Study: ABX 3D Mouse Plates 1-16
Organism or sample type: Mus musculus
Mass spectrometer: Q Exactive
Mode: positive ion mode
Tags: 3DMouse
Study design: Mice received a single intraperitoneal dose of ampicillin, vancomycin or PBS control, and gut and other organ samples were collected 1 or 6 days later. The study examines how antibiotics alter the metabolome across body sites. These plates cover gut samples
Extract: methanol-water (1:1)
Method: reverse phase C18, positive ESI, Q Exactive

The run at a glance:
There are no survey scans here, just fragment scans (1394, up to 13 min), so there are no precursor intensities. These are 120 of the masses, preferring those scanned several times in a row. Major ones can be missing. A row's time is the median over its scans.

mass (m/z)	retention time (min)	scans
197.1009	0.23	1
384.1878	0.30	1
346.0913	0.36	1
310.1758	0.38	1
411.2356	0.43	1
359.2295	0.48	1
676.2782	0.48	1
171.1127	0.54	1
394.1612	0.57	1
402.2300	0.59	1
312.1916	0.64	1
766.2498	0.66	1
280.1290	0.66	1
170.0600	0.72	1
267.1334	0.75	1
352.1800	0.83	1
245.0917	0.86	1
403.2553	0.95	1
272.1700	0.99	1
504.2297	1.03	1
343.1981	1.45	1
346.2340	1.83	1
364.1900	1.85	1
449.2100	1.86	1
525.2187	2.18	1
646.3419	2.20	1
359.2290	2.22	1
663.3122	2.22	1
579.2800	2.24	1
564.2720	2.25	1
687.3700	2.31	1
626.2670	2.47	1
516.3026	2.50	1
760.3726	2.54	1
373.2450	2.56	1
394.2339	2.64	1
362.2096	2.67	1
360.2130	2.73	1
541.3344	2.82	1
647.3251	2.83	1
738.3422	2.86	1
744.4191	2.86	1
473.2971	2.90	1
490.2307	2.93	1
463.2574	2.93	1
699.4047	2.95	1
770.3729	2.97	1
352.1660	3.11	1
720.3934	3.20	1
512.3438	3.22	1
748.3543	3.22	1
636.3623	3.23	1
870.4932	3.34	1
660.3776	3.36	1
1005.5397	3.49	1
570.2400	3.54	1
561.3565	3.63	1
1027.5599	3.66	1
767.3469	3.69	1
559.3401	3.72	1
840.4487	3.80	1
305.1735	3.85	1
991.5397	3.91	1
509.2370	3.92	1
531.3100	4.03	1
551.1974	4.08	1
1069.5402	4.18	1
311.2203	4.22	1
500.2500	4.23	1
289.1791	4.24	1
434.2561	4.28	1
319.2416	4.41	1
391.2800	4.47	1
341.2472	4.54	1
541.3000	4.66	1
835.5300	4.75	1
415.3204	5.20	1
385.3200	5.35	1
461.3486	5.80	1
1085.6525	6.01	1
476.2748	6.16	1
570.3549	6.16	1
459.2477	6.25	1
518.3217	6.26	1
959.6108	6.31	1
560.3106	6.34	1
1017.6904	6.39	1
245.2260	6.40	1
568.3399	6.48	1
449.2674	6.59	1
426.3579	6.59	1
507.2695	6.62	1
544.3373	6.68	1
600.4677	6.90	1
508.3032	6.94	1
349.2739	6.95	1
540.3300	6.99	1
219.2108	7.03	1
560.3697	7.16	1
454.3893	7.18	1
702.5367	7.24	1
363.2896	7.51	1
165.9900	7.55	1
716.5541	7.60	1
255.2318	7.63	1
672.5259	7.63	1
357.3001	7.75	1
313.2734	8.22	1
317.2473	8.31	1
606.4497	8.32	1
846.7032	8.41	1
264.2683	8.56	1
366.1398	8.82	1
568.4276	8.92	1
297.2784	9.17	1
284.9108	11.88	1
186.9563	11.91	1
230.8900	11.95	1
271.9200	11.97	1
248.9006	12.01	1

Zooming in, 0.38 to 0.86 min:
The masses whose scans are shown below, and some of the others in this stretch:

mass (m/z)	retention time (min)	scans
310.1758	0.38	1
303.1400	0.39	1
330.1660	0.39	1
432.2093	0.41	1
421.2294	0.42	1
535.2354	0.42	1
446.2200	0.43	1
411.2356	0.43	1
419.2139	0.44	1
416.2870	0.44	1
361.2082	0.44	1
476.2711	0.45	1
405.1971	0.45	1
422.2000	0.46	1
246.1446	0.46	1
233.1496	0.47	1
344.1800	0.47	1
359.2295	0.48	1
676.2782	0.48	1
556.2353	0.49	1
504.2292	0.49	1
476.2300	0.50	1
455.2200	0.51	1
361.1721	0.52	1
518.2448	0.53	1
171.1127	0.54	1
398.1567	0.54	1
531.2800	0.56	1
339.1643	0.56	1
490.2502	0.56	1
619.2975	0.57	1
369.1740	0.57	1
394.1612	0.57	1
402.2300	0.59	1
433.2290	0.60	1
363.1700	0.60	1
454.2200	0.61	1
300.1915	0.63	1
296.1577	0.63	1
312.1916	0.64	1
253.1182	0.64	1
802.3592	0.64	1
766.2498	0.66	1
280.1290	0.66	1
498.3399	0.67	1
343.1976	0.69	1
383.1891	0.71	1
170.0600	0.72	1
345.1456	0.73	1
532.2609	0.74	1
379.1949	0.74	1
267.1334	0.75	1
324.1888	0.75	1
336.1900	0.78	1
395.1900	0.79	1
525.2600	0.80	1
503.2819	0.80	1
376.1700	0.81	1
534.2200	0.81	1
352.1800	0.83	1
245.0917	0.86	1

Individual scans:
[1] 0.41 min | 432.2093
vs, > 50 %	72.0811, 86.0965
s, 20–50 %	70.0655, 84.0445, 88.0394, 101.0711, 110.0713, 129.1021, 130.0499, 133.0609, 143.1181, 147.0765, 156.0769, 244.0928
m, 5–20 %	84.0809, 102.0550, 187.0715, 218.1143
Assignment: Likely formula C17H29N5O8 ([M+H]+, ion C17H30N5O8+).
Annotated peaks:
- 70.0655 C4H8N+
- 72.0811 C4H10N+
- 84.0445 C4H6NO+
- 84.0809 C5H10N+
- 86.0965 C5H12N+
- 88.0394 C3H6NO2+
- 101.0711 C4H9N2O+
- 102.0550 C4H8NO2+
- 110.0713 C5H8N3+
- 129.1021 C6H13N2O+
- 130.0499 C5H8NO3+
- 133.0609 C4H9N2O3+
- 143.1181 C7H15N2O+
- 147.0765 C5H11N2O3+
- 156.0769 C6H10N3O2+
- 187.0715 C7H11N2O4+
- 218.1143 C8H16N3O4+
- 244.0928 C9H14N3O5+
Chance of each structure for C17H29N5O8 [M+H]+:
- CC(NC(=O)C(CCC(N)=O)NC(=O)C(N)CC(=O)O)C(=O)NC(C(=O)O)C(C)C (in silico) (0.15)
- other (0.85)

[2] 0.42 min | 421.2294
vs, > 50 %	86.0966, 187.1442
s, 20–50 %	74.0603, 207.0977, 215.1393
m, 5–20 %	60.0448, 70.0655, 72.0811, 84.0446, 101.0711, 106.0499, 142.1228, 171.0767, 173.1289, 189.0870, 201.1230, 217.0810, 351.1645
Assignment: Ion formula probably C17H33N4O8+. This ion alone may not settle the call.
Annotated peaks:
- 60.0448 C2H6NO+
- 70.0655 C4H8N+
- 72.0811 C4H10N+
- 74.0603 C3H8NO+
- 84.0446 C4H6NO+
- 86.0966 C5H12N+
- 101.0711 C4H9N2O+
- 106.0499 C3H8NO3+
- 142.1228 C8H16NO+
- 171.0767 C7H11N2O3+
- 173.1289 C8H17N2O2+
- 187.1442 C9H19N2O2+
- 189.0870 C7H13N2O4+
- 201.1230 C9H17N2O3+
- 207.0977 C7H15N2O5+
- 215.1393 C10H19N2O3+

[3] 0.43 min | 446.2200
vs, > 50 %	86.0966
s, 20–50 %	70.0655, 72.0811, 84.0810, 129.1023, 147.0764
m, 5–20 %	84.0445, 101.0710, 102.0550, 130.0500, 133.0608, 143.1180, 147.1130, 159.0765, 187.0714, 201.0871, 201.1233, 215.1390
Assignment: Low-mass fragments fit 159.0765 C6H11N2O3+, 147.1130 C6H15N2O2+, 147.0764 C5H11N2O3+, 143.1180 C7H15N2O+, 130.0500 C5H8NO3+, 129.1023 C6H13N2O+, 102.0550 C4H8NO2+, 101.0710 C4H9N2O+, 86.0966 C5H12N+, 84.0810 C5H10N+, 84.0445 C4H6NO+, 72.0811 C4H10N+, 70.0655 C4H8N+. No formula scored well. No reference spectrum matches.

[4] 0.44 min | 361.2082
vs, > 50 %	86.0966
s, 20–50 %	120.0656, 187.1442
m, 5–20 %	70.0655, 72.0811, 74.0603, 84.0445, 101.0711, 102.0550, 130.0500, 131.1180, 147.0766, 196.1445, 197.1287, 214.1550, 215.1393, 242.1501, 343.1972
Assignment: [M+H]+ of C15H28N4O6; a weak lead is Leu-Gln-Thr, CC(C)CC(N)C(=O)NC(CCC(N)=O)C(=O)NC(C(=O)O)C(C)O or something close to it.
Annotated peaks:
- 70.0655 C4H8N+
- 72.0811 C4H10N+
- 74.0603 C3H8NO+
- 84.0445 C4H6NO+
- 86.0966 C5H12N+
- 101.0711 C4H9N2O+
- 102.0550 C4H8NO2+
- 120.0656 C4H10NO3+
- 130.0500 C5H8NO3+
- 131.1180 C6H15N2O+
- 147.0766 C5H11N2O3+
- 187.1442 C9H19N2O2+
- 196.1445 C10H18N3O+
- 197.1287 C10H17N2O2+
- 214.1550 C10H20N3O2+
- 215.1393 C10H19N2O3+
- 242.1501 C11H20N3O3+
- 343.1972 C15H27N4O5+ (H2O lost)
Chance of each structure for C15H28N4O6 [M+H]+:
- Leu-Gln-Thr, CC(C)CC(N)C(=O)NC(CCC(N)=O)C(=O)NC(C(=O)O)C(C)O (0.33)
- Leu-Thr-Gln, CC(C)CC(N)C(=O)NC(C(=O)NC(CCC(N)=O)C(=O)O)C(C)O (0.05)
- Ile-Gln-Thr, CCC(C)C(N)C(=O)NC(CCC(N)=O)C(=O)NC(C(=O)O)C(C)O (0.05)
- other (0.57)

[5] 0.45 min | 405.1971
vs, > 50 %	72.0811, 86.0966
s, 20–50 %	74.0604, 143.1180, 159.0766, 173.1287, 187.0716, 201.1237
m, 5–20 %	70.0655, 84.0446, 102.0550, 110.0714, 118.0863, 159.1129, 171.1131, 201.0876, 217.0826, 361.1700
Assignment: Likely formula C16H28N4O8 ([M+H]+, ion C16H29N4O8+).
Annotated peaks:
- 70.0655 C4H8N+
- 72.0811 C4H10N+
- 74.0604 C3H8NO+
- 84.0446 C4H6NO+
- 86.0966 C5H12N+
- 102.0550 C4H8NO2+
- 110.0714 C5H8N3+
- 118.0863 C5H12NO2+
- 143.1180 C7H15N2O+
- 159.0766 C6H11N2O3+
- 159.1129 C7H15N2O2+
- 171.1131 C8H15N2O2+
- 173.1287 C8H17N2O2+
- 187.0716 C7H11N2O4+
- 201.0876 C8H13N2O4+
- 201.1237 C9H17N2O3+
- 217.0826 C8H13N2O5+

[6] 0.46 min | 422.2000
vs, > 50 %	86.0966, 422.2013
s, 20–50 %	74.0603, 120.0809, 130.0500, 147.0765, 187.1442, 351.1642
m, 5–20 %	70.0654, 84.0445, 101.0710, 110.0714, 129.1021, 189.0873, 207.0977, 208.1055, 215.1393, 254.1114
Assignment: Ion formula probably C17H29N5NaO6+. This ion alone may not settle the call.
Annotated peaks:
- 70.0654 C4H8N+
- 74.0603 C3H8NO+
- 84.0445 C4H6NO+
- 86.0966 C5H12N+
- 101.0710 C4H9N2O+
- 110.0714 C5H8N3+
- 120.0809 C8H10N+
- 129.1021 C6H13N2O+
- 130.0500 C5H8NO3+
- 147.0765 C5H11N2O3+
- 187.1442 C9H19N2O2+
- 189.0873 C7H13N2O4+
- 207.0977 C7H15N2O5+
- 208.1055 C8H15N3NaO2+
- 215.1393 C10H19N2O3+
- 254.1114 C9H17N3NaO4+
- 351.1642 C14H24N4NaO5+ (C3H5NO lost)
- 422.2013 precursor

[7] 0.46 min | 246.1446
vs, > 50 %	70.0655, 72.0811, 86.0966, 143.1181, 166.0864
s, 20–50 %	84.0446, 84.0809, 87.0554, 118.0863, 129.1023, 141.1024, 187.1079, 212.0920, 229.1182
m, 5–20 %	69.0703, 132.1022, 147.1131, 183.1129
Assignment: Likely formula C10H19N3O4 ([M+H]+, ion C10H20N3O4+). Likely class: Carboxylic acids and derivatives.
Annotated peaks:
- 69.0703 C5H9+
- 70.0655 C4H8N+
- 72.0811 C4H10N+
- 84.0446 C4H6NO+
- 84.0809 C5H10N+
- 86.0966 C5H12N+
- 87.0554 C3H7N2O+
- 118.0863 C5H12NO2+
- 129.1023 C6H13N2O+
- 132.1022 C6H14NO2+
- 141.1024 C7H13N2O+
- 143.1181 C7H15N2O+
- 147.1131 C6H15N2O2+ (C4H5NO2 lost)
- 166.0864 C9H12NO2+
- 183.1129 C9H15N2O2+ (CH5NO2 lost)
- 187.1079 C8H15N2O3+ (C2H5NO lost)
- 229.1182 C10H17N2O4+ (NH3 lost)
Chance of each structure for C10H19N3O4 [M+H]+:
- Gly-Leu-Gly, CC(C)CC(NC(=O)CN)C(=O)NCC(=O)O (0.10)
- Gly-Ile-Gly, CCC(C)C(NC(=O)CN)C(=O)NCC(=O)O (0.06)
- other (0.84)

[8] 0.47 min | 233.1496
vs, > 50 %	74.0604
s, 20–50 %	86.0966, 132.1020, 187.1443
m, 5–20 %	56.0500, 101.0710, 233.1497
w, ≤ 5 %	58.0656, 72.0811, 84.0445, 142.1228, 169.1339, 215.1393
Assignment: Likely formula C10H20N2O4 ([M+H]+, ion C10H21N2O4+). Likely class: Carboxylic acids and derivatives.
Annotated peaks:
- 56.0500 C3H6N+
- 58.0656 C3H8N+
- 72.0811 C4H10N+
- 74.0604 C3H8NO+
- 86.0966 C5H12N+
- 101.0710 C4H9N2O+
- 132.1020 C6H14NO2+
- 187.1443 C9H19N2O2+ (CH2O2 lost)
- 215.1393 C10H19N2O3+ (H2O lost)
- 233.1497 precursor

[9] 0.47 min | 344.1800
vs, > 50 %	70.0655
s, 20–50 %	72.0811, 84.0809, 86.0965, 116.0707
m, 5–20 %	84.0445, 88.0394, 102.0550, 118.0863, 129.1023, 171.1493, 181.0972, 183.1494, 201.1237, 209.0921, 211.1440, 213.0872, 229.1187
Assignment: [M+H]+ of C15H25N3O6; a weak lead is Glu-Val-Pro, CC(C)C(NC(=O)C(N)CCC(=O)O)C(=O)N1CCCC1C(=O)O or something close to it. Likely class: Carboxylic acids and derivatives.
Annotated peaks:
- 70.0655 C4H8N+
- 72.0811 C4H10N+
- 84.0445 C4H6NO+
- 84.0809 C5H10N+
- 86.0965 C5H12N+
- 88.0394 C3H6NO2+
- 102.0550 C4H8NO2+
- 116.0707 C5H10NO2+
- 118.0863 C5H12NO2+
- 129.1023 C6H13N2O+
- 171.1493 C9H19N2O+
- 181.0972 C9H13N2O2+
- 183.1494 C10H19N2O+
- 201.1237 C9H17N2O3+
- 209.0921 C10H13N2O3+
- 211.1440 C11H19N2O2+
- 213.0872 C9H13N2O4+
- 229.1187 C10H17N2O4+

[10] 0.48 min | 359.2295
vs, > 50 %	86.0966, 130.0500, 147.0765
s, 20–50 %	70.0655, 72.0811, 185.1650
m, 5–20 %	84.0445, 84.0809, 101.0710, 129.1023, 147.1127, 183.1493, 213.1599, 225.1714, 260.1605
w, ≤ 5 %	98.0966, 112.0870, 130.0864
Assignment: Likely formula C16H30N4O5 ([M+H]+, ion C16H31N4O5+). Likely class: Polypeptides.
Annotated peaks:
- 70.0655 C4H8N+
- 72.0811 C4H10N+
- 84.0445 C4H6NO+
- 84.0809 C5H10N+
- 86.0966 C5H12N+
- 101.0710 C4H9N2O+
- 112.0870 C5H10N3+
- 129.1023 C6H13N2O+
- 130.0500 C5H8NO3+
- 147.0765 C5H11N2O3+
- 147.1127 C6H15N2O2+
- 183.1493 C10H19N2O+
- 185.1650 C10H21N2O+
- 213.1599 C11H21N2O2+
- 225.1714 C11H21N4O+
- 260.1605 C11H22N3O4+ (C5H9NO lost)
Chance of each structure for C16H30N4O5 [M+H]+:
- Val-Leu-Gln, CC(C)CC(NC(=O)C(N)C(C)C)C(=O)NC(CCC(N)=O)C(=O)O (0.21)
- Val-Ile-Gln, CCC(C)C(NC(=O)C(N)C(C)C)C(=O)NC(CCC(N)=O)C(=O)O (0.12)
- other (0.67)

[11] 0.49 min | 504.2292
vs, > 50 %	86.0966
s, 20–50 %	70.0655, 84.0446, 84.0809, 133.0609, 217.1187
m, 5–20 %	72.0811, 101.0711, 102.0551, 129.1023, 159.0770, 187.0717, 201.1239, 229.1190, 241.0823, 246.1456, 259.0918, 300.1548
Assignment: Ion formula probably C20H34N5O10+.
Annotated peaks:
- 70.0655 C4H8N+
- 72.0811 C4H10N+
- 84.0446 C4H6NO+
- 84.0809 C5H10N+
- 86.0966 C5H12N+
- 101.0711 C4H9N2O+
- 102.0551 C4H8NO2+
- 129.1023 C6H13N2O+
- 133.0609 C4H9N2O3+
- 159.0770 C6H11N2O3+
- 187.0717 C7H11N2O4+
- 201.1239 C9H17N2O3+
- 217.1187 C9H17N2O4+
- 229.1190 C10H17N2O4+
- 241.0823 C10H13N2O5+
- 246.1456 C10H20N3O4+
- 259.0918 C10H15N2O6+
- 300.1548 C13H22N3O5+

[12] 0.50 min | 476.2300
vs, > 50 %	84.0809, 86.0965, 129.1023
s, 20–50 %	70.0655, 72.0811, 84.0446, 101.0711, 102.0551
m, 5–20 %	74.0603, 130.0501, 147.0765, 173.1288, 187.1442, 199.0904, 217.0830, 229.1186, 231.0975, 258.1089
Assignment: Low-mass fragments fit 173.1288 C8H17N2O2+, 147.0765 C5H11N2O3+, 130.0501 C5H8NO3+, 129.1023 C6H13N2O+, 102.0551 C4H8NO2+, 101.0711 C4H9N2O+, 86.0965 C5H12N+, 84.0809 C5H10N+, 84.0446 C4H6NO+, 74.0603 C3H8NO+, 72.0811 C4H10N+, 70.0655 C4H8N+. No formula scored well. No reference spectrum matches.

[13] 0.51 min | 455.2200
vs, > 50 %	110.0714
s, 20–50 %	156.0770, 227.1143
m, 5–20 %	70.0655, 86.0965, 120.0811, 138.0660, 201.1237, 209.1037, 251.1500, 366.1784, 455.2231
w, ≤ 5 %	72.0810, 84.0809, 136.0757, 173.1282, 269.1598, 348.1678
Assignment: Low-mass fragments fit 156.0770 C6H10N3O2+, 138.0660 C6H8N3O+, 120.0811 C8H10N+, 110.0714 C5H8N3+, 86.0965 C5H12N+, 70.0655 C4H8N+. No formula scored well. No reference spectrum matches.

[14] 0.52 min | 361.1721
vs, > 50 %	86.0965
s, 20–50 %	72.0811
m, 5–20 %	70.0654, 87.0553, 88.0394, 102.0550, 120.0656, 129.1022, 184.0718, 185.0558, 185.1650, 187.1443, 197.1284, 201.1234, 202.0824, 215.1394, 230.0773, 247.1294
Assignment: [M+H]+ of C14H24N4O7; a weak lead is Asn-Asp-Ile, CCC(C)C(NC(=O)C(CC(=O)O)NC(=O)C(N)CC(N)=O)C(=O)O or something close to it. Likely class: Polypeptides.
Annotated peaks:
- 70.0654 C4H8N+
- 72.0811 C4H10N+
- 86.0965 C5H12N+
- 87.0553 C3H7N2O+
- 88.0394 C3H6NO2+
- 102.0550 C4H8NO2+
- 120.0656 C4H10NO3+
- 129.1022 C6H13N2O+
- 184.0718 C7H10N3O3+
- 185.0558 C7H9N2O4+
- 185.1650 C10H21N2O+
- 187.1443 C9H19N2O2+
- 197.1284 C10H17N2O2+
- 201.1234 C9H17N2O3+
- 202.0824 C7H12N3O4+
- 215.1394 C10H19N2O3+
- 230.0773 C8H12N3O5+
- 247.1294 C10H19N2O5+
Chance of each structure for C14H24N4O7 [M+H]+:
- Asn-Asp-Ile, CCC(C)C(NC(=O)C(CC(=O)O)NC(=O)C(N)CC(N)=O)C(=O)O (0.31)
- Asn-Asp-Leu, CC(C)CC(NC(=O)C(CC(=O)O)NC(=O)C(N)CC(N)=O)C(=O)O (0.06)
- other (0.63)

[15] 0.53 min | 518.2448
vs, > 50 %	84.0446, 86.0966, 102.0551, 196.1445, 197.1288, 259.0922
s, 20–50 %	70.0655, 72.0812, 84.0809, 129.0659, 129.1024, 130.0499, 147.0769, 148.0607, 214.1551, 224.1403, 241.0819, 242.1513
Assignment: Ion formula probably C21H36N5O10+.
Annotated peaks:
- 70.0655 C4H8N+
- 72.0812 C4H10N+
- 84.0446 C4H6NO+
- 84.0809 C5H10N+
- 86.0966 C5H12N+
- 102.0551 C4H8NO2+
- 129.0659 C5H9N2O2+
- 129.1024 C6H13N2O+
- 130.0499 C5H8NO3+
- 147.0769 C5H11N2O3+
- 148.0607 C5H10NO4+
- 196.1445 C10H18N3O+
- 197.1288 C10H17N2O2+
- 214.1551 C10H20N3O2+
- 224.1403 C11H18N3O2+
- 241.0819 C10H13N2O5+
- 259.0922 C10H15N2O6+

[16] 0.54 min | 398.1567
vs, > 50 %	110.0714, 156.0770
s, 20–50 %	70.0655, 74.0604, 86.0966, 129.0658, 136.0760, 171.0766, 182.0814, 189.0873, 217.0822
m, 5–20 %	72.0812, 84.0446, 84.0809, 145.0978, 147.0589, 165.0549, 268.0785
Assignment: [M+H]+ of C17H23N3O8; a weak lead is Thr-Asp-Tyr, CC(O)C(N)C(=O)NC(CC(=O)O)C(=O)NC(Cc1ccc(O)cc1)C(=O)O or something close to it. Likely class: Polypeptides.
Annotated peaks:
- 70.0655 C4H8N+
- 72.0812 C4H10N+
- 74.0604 C3H8NO+
- 84.0446 C4H6NO+
- 84.0809 C5H10N+
- 86.0966 C5H12N+
- 110.0714 C5H8N3+
- 129.0658 C5H9N2O2+
- 136.0760 C8H10NO+
- 145.0978 C6H13N2O2+
- 156.0770 C6H10N3O2+
- 165.0549 C9H9O3+
- 171.0766 C7H11N2O3+
- 182.0814 C9H12NO3+
- 189.0873 C7H13N2O4+
- 217.0822 C8H13N2O5+
- 268.0785 C7H14N3O8+

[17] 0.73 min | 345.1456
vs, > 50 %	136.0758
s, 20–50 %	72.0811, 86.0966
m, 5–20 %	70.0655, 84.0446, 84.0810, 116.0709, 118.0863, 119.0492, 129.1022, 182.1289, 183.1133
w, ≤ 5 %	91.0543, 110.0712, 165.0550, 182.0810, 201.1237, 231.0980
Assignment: [M+H]+ of C18H20N2O5; a weak lead is Tyr-Tyr, NC(Cc1ccc(O)cc1)C(=O)NC(Cc1ccc(O)cc1)C(=O)O or something close to it. Likely class: Carboxylic acids and derivatives.
Annotated peaks:
- 70.0655 C4H8N+
- 72.0811 C4H10N+
- 84.0446 C4H6NO+
- 84.0810 C5H10N+
- 86.0966 C5H12N+
- 116.0709 C5H10NO2+
- 118.0863 C5H12NO2+
- 119.0492 C8H7O+
- 129.1022 C6H13N2O+
- 136.0758 C8H10NO+
- 165.0550 C9H9O3+
- 183.1133 C9H15N2O2+
- 231.0980 C9H15N2O5+

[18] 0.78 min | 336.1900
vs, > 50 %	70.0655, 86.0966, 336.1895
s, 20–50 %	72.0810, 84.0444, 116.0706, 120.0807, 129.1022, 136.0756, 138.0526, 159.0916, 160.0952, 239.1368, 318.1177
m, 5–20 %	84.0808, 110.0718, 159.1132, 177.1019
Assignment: Likely formula C15H27N3O4 ([M+Na]+, ion C15H27N3NaO4+). This ion alone may not settle the call.
Annotated peaks:
- 70.0655 C4H8N+
- 72.0810 C4H10N+
- 84.0444 C4H6NO+
- 84.0808 C5H10N+
- 86.0966 C5H12N+
- 110.0718 C5H8N3+
- 116.0706 C5H10NO2+
- 120.0807 C8H10N+
- 129.1022 C6H13N2O+
- 136.0756 C8H10NO+
- 138.0526 C5H9NNaO2+
- 159.0916 C10H11N2+
- 159.1132 C7H15N2O2+
- 177.1019 C10H13N2O+
- 239.1368 C10H20N2NaO3+ (C5H7NO lost)
- 336.1895 precursor

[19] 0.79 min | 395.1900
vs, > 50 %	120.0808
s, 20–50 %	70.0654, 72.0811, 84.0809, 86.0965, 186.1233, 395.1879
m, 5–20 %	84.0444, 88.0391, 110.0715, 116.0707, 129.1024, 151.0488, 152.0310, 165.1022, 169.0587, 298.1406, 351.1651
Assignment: Ion formula probably C16H28N4NaO6+. This ion alone may not settle the call.
Annotated peaks:
- 70.0654 C4H8N+
- 72.0811 C4H10N+
- 84.0444 C4H6NO+
- 84.0809 C5H10N+
- 86.0965 C5H12N+
- 88.0391 C3H6NO2+
- 110.0715 C5H8N3+
- 116.0707 C5H10NO2+
- 120.0808 C8H10N+
- 129.1024 C6H13N2O+
- 151.0488 C5H8N2NaO2+
- 165.1022 C9H13N2O+
- 169.0587 C5H10N2NaO3+
- 186.1233 C8H16N3O2+
- 298.1406 C13H20N3O5+ (C3H8NNaO lost)
- 351.1651 C14H24N4NaO5+ (C2H4O lost)
- 395.1879 precursor

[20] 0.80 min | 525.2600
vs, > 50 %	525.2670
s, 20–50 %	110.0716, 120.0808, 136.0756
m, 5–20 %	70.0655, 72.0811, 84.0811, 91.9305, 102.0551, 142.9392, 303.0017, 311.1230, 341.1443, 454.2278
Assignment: Low-mass fragments fit 136.0756 C8H10NO+, 120.0808 C8H10N+, 110.0716 C5H8N3+, 102.0551 C4H8NO2+, 84.0811 C5H10N+, 72.0811 C4H10N+, 70.0655 C4H8N+. No formula scored well. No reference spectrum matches.

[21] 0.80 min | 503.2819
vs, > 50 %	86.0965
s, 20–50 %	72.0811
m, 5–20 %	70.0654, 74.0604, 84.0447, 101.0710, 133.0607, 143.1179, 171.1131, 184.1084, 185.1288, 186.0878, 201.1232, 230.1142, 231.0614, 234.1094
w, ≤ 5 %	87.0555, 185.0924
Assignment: Likely formula C21H38N6O8 ([M+H]+, ion C21H39N6O8+).
Annotated peaks:
- 70.0654 C4H8N+
- 72.0811 C4H10N+
- 74.0604 C3H8NO+
- 84.0447 C4H6NO+
- 86.0965 C5H12N+
- 101.0710 C4H9N2O+
- 133.0607 C4H9N2O3+
- 143.1179 C7H15N2O+
- 171.1131 C8H15N2O2+
- 184.1084 C8H14N3O2+
- 185.1288 C9H17N2O2+
- 186.0878 C7H12N3O3+
- 201.1232 C9H17N2O3+
- 230.1142 C9H16N3O4+
- 231.0614 C8H11N2O6+
- 234.1094 C8H16N3O5+

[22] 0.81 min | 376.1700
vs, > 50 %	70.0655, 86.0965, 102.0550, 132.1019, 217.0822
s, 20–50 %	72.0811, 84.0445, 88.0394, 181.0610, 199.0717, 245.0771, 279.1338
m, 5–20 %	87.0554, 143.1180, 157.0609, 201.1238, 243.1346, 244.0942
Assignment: Likely formula C15H25N3O8 ([M+H]+, ion C15H26N3O8+). Likely class: Polypeptides.
Annotated peaks:
- 70.0655 C4H8N+
- 72.0811 C4H10N+
- 84.0445 C4H6NO+
- 86.0965 C5H12N+
- 87.0554 C3H7N2O+
- 88.0394 C3H6NO2+
- 102.0550 C4H8NO2+
- 132.1019 C6H14NO2+
- 143.1180 C7H15N2O+
- 157.0609 C6H9N2O3+
- 181.0610 C8H9N2O3+
- 199.0717 C8H11N2O4+
- 201.1238 C9H17N2O3+
- 217.0822 C8H13N2O5+
- 243.1346 C11H19N2O4+
- 244.0942 C11H16O6+•
- 245.0771 C9H13N2O6+
- 279.1338 C14H19N2O4+
Chance of each structure for C15H25N3O8 [M+H]+:
- Asp-Glu-Ile, CCC(C)C(NC(=O)C(CCC(=O)O)NC(=O)C(N)CC(=O)O)C(=O)O (0.12)
- Asp-Glu-Leu, CC(C)CC(NC(=O)C(CCC(=O)O)NC(=O)C(N)CC(=O)O)C(=O)O (0.10)
- Glu-Asp-Leu, CC(C)CC(NC(=O)C(CC(=O)O)NC(=O)C(N)CCC(=O)O)C(=O)O (0.03)
- other (0.75)

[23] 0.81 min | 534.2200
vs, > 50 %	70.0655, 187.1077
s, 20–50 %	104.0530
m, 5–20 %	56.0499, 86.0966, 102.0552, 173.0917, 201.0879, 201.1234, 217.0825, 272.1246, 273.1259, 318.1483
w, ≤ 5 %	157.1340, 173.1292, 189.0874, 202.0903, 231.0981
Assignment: Ion formula probably C24H32N5O9+. This ion alone may not settle the call.
Annotated peaks:
- 56.0499 C3H6N+
- 70.0655 C4H8N+
- 86.0966 C5H12N+
- 102.0552 C4H8NO2+
- 173.0917 C7H13N2O3+
- 187.1077 C8H15N2O3+
- 201.0879 C8H13N2O4+
- 201.1234 C9H17N2O3+
- 217.0825 C8H13N2O5+
- 231.0981 C9H15N2O5+
- 272.1246 C11H18N3O5+
- 318.1483 C21H20NO2+

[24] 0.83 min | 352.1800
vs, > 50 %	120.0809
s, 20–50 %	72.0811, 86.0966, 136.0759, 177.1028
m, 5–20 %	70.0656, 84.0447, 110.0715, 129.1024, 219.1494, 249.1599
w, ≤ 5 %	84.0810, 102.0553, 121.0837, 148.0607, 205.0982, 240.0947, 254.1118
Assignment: Low-mass fragments fit 136.0759 C8H10NO+, 129.1024 C6H13N2O+, 120.0809 C8H10N+, 110.0715 C5H8N3+, 86.0966 C5H12N+, 84.0447 C4H6NO+, 72.0811 C4H10N+, 70.0656 C4H8N+. No formula scored well. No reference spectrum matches.

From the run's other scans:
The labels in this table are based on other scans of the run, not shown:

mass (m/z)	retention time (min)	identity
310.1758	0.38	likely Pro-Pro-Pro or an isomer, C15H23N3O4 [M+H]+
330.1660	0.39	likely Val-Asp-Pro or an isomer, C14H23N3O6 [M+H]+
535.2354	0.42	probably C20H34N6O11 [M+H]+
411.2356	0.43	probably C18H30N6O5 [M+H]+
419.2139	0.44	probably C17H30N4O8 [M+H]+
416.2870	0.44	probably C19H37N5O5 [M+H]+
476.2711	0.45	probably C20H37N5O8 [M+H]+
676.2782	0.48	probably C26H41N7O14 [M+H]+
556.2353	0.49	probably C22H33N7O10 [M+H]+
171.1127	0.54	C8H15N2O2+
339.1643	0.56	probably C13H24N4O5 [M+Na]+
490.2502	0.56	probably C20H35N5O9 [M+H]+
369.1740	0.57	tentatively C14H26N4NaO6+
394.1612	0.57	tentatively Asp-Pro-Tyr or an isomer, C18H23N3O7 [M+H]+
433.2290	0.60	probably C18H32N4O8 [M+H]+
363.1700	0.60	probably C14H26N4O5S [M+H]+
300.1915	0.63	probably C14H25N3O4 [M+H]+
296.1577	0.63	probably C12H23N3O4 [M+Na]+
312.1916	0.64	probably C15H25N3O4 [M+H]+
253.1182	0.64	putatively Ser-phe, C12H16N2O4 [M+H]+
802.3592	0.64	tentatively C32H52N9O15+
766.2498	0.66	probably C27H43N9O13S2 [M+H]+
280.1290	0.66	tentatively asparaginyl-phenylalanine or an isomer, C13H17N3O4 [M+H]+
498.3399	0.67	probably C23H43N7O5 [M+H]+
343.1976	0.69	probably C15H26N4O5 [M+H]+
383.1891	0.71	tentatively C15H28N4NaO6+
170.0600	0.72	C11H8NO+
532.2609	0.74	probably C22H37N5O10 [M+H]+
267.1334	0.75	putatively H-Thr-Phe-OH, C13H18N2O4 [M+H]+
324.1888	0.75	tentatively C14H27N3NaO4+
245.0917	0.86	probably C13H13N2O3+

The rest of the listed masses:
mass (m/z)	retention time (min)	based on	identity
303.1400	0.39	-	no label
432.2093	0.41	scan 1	probably C17H29N5O8 [M+H]+
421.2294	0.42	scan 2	tentatively C17H33N4O8+
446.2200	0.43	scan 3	no label
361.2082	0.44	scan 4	tentatively Leu-Gln-Thr or an isomer, C15H28N4O6 [M+H]+
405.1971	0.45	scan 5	probably C16H28N4O8 [M+H]+
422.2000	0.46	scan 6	tentatively C17H29N5NaO6+
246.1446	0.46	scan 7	probably C10H19N3O4 [M+H]+
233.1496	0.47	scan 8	probably C10H20N2O4 [M+H]+
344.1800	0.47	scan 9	tentatively Glu-Val-Pro or an isomer, C15H25N3O6 [M+H]+
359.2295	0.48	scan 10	probably C16H30N4O5 [M+H]+
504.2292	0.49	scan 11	tentatively C20H34N5O10+
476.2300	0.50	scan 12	no label
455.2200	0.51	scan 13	no label
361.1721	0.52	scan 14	tentatively Asn-Asp-Ile or an isomer, C14H24N4O7 [M+H]+
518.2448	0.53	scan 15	tentatively C21H36N5O10+
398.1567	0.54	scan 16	tentatively Thr-Asp-Tyr or an isomer, C17H23N3O8 [M+H]+
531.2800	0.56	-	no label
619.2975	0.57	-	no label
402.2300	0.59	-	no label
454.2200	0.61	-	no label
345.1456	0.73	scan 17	tentatively Tyr-Tyr or an isomer, C18H20N2O5 [M+H]+
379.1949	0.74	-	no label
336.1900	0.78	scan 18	probably C15H27N3O4 [M+Na]+
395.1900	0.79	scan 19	tentatively C16H28N4NaO6+
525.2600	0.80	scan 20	no label
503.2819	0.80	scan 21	probably C21H38N6O8 [M+H]+
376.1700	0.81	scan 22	probably C15H25N3O8 [M+H]+
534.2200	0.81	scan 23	tentatively C24H32N5O9+
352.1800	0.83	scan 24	no label